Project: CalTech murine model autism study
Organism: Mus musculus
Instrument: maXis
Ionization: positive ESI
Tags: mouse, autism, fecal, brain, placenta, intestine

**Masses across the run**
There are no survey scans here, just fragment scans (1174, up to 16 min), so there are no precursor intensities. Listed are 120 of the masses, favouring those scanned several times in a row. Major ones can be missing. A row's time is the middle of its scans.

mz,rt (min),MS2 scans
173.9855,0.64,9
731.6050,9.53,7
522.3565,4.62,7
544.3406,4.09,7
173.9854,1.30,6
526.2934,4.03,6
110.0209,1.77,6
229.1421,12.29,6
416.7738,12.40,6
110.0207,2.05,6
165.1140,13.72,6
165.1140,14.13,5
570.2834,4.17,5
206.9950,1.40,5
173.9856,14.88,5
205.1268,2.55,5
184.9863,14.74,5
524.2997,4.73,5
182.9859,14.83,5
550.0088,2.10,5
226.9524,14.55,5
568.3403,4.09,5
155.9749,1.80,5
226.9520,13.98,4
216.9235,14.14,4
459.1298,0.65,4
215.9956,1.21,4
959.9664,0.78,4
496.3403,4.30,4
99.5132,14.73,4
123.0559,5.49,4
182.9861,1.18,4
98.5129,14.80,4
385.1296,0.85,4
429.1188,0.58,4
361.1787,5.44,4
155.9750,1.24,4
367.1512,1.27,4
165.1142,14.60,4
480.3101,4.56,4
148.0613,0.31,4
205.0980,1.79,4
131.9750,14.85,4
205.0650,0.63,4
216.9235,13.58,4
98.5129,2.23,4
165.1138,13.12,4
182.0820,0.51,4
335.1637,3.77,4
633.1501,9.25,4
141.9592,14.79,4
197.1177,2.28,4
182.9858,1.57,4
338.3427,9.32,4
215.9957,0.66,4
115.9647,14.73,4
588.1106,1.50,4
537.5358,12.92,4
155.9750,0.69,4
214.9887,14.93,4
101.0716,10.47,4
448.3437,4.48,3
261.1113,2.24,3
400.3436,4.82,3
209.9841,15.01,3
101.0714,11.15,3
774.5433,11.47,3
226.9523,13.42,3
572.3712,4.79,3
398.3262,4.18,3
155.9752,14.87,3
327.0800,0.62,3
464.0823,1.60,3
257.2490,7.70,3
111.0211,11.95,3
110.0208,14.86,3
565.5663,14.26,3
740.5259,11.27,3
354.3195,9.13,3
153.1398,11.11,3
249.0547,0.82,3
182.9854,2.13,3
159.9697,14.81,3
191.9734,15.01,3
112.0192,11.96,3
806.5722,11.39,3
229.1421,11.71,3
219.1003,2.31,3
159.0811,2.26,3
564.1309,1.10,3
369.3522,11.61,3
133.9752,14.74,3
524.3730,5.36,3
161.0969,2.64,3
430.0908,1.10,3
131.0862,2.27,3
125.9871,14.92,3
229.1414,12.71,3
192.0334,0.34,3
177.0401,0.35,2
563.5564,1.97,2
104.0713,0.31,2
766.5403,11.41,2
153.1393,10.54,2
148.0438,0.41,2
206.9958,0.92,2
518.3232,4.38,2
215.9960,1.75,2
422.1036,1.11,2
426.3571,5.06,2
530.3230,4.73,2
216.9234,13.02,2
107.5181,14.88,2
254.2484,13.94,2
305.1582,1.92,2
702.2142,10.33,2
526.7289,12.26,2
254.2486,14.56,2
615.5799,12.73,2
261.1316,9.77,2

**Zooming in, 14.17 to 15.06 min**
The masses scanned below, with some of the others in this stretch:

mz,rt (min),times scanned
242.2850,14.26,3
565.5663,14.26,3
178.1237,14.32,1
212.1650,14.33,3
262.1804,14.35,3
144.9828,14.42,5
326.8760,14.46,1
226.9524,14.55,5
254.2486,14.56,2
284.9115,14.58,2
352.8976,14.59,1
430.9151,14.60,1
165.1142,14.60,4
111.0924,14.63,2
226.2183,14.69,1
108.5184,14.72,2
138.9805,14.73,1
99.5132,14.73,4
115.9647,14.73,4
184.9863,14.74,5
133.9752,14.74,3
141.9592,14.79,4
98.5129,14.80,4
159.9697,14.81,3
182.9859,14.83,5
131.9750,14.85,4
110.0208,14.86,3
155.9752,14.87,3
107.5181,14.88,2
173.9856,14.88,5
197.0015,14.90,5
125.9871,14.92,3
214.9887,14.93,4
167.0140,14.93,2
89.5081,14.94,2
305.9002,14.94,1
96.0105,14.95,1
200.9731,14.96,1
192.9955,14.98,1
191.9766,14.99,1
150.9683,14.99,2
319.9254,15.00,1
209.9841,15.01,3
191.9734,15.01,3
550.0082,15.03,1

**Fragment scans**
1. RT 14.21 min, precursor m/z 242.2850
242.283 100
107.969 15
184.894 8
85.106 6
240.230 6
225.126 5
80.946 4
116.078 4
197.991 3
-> Best ion formula, uncertain: C16H36N+.

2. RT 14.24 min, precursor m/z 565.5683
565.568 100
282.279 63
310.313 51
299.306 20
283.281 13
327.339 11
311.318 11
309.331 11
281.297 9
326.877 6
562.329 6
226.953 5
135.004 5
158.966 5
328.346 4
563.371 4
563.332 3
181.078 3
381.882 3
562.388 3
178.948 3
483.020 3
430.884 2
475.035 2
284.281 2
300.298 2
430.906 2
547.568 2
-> Ion formula C36H73N2O2+; adduct and structure open. A better scan would help confirm this.

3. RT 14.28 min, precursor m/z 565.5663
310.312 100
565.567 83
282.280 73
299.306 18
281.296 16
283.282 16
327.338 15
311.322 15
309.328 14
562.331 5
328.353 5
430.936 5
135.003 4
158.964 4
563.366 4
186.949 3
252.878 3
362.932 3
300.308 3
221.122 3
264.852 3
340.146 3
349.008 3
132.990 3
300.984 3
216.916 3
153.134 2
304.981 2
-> [M+H]+ of C36H72N2O2; a weak lead is N-[2-(hexadecanoylamino)ethyl]octadecanamide, CCCCCCCCCCCCCCCCCC(=O)NCCNC(=O)CCCCCCCCCCCCCCC or something close to it. Confidence 0.52.
Annotated peaks: 281.296 C18H37N2+; 282.280 C18H36NO+; 299.306 C18H39N2O+; 309.328 C20H41N2+; 310.312 C20H40NO+; 327.338 C20H43N2O+; 565.567 C36H73N2O2+ precursor
Candidates for C36H72N2O2 [M+H]+, with the chance of each: N-[2-(hexadecanoylamino)ethyl]octadecanamide, CCCCCCCCCCCCCCCCCC(=O)NCCNC(=O)CCCCCCCCCCCCCCC, p=41%; other, p=59%

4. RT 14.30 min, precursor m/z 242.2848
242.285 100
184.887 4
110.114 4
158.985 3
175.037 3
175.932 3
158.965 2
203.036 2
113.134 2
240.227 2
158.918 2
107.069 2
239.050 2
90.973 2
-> Best ion formula, uncertain: C16H36N+. A better scan would help confirm this.

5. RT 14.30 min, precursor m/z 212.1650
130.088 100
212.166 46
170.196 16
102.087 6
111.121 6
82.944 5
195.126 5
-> Ion formula C12H22NO2+; adduct and structure open. A better scan would help confirm this. Much of the strong signal is not assigned to this ion.

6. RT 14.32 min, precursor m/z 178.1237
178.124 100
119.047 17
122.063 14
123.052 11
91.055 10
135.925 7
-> Ion formula C11H16NO+; adduct and structure open. A better scan would help confirm this.

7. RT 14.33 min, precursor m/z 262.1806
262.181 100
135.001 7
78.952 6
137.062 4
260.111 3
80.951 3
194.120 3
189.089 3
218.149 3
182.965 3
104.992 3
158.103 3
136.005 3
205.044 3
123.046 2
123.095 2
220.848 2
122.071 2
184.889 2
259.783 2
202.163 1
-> Best ion formula, uncertain: C16H24NO2+. A better scan would help confirm this.

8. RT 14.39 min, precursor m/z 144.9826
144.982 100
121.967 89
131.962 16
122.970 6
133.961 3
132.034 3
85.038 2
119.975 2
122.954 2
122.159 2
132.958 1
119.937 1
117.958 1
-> Reads as inorganic or metal-containing ion. Confidence 0.80.

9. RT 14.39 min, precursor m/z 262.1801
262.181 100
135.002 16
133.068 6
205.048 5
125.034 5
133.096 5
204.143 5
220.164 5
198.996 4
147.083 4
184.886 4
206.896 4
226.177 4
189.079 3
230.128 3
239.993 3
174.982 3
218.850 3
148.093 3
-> Best ion formula, uncertain: C16H24NO2+. A better scan would help confirm this.

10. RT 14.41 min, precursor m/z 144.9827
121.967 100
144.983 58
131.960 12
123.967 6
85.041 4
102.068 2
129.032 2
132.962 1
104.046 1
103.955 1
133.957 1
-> Reads as inorganic or metal-containing ion. Confidence 0.80.

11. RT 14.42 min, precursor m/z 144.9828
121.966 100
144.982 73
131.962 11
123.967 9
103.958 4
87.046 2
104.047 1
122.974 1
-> Reads as inorganic or metal-containing ion. A better scan would help confirm this. Confidence 0.77.

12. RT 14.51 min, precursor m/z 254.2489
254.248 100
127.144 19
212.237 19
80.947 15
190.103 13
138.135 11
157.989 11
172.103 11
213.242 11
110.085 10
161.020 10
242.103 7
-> Ion formula C16H32NO+; adduct and structure open. A better scan would help confirm this.

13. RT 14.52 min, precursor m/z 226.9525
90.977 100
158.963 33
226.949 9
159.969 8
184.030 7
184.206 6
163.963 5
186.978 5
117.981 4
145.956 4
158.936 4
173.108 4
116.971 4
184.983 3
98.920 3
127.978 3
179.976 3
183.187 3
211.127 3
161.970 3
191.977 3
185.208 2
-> Reads as salt cluster ion. Confidence 0.80.

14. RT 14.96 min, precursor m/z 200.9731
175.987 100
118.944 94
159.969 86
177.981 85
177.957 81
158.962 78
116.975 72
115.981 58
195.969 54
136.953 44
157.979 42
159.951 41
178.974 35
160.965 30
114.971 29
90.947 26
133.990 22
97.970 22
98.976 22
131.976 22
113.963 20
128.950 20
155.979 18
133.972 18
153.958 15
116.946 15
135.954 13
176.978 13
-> Reads as inorganic or metal-containing ion. Confidence 0.80.

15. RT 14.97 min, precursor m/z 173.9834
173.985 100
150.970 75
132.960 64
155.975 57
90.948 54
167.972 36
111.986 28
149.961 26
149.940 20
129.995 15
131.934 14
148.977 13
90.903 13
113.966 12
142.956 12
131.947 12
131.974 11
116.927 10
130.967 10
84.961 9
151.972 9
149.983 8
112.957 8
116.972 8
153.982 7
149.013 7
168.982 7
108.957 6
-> Reads as inorganic or metal-containing ion. Confidence 0.80.

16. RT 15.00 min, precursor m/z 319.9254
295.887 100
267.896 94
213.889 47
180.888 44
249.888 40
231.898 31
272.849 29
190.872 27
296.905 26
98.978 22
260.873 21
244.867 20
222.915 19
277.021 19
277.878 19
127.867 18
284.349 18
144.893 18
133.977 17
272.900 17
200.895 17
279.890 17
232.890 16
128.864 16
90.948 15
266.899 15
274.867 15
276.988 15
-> Neutral losses: C3H6 to 277.878, C2H7N to 274.867. No formula scored well. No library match.

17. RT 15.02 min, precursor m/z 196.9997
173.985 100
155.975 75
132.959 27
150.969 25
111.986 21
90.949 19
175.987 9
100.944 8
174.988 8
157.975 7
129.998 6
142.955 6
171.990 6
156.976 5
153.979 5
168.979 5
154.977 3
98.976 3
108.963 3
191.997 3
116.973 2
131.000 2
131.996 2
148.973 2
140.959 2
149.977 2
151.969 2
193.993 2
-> Reads as inorganic or metal-containing ion. Confidence 0.80.

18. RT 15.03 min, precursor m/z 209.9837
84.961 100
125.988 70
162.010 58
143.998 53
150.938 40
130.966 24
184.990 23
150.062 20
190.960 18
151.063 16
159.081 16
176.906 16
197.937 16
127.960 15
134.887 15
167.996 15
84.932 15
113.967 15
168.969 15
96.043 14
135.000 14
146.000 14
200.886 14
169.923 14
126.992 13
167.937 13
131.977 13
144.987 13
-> Neutral losses: C3H6 to 167.937. No formula scored well. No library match.

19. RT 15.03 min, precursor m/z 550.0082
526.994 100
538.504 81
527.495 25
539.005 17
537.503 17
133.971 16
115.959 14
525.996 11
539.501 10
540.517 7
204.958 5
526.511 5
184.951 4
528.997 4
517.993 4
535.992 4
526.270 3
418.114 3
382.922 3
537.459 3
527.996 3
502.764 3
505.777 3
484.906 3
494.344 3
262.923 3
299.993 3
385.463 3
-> Reads as inorganic or metal-containing ion. A better scan would help confirm this. Confidence 0.75.

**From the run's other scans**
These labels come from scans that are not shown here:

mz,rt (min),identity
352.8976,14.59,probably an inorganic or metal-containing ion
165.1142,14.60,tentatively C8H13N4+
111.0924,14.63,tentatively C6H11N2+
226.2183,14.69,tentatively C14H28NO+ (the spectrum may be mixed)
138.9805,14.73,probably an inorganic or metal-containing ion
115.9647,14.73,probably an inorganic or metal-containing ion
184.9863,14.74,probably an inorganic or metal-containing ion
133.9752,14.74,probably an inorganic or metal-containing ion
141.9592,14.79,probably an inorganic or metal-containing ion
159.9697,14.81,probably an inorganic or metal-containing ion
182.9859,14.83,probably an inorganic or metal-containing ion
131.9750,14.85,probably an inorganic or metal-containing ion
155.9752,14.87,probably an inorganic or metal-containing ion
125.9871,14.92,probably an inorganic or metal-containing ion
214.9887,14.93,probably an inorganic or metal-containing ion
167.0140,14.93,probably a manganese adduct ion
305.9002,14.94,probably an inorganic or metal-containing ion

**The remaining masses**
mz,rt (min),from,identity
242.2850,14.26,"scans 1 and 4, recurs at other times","tentatively C16H36N+ (perhaps background, or a peak's tail)"
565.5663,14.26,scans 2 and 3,"tentatively N-[2-(hexadecanoylamino)ethyl]octadecanamide or an isomer, C36H72N2O2 [M+H]+, usually a lab contaminant"
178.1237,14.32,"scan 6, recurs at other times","probably C11H16NO+ (perhaps background, or a peak's tail)"
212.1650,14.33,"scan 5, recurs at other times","probably C12H22NO2+ (the spectrum may be mixed) (perhaps background, or a peak's tail)"
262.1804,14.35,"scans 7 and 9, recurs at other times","tentatively C16H24NO2+ (perhaps background, or a peak's tail)"
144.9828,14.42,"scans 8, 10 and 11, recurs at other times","probably an inorganic or metal-containing ion (perhaps background, or a peak's tail)"
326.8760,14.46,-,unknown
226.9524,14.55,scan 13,probably a salt cluster ion
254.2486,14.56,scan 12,probably C16H32NO+
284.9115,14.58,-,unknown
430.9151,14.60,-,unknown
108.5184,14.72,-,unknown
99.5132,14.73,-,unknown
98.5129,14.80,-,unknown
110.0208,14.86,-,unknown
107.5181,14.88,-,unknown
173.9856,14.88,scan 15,probably an inorganic or metal-containing ion
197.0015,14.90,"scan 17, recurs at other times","probably an inorganic or metal-containing ion (perhaps background, or a peak's tail)"
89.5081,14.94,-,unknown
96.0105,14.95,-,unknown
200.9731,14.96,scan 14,probably an inorganic or metal-containing ion
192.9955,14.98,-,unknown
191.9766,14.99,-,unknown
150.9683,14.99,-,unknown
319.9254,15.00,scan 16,unknown
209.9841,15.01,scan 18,unknown
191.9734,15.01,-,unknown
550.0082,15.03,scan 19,probably an inorganic or metal-containing ion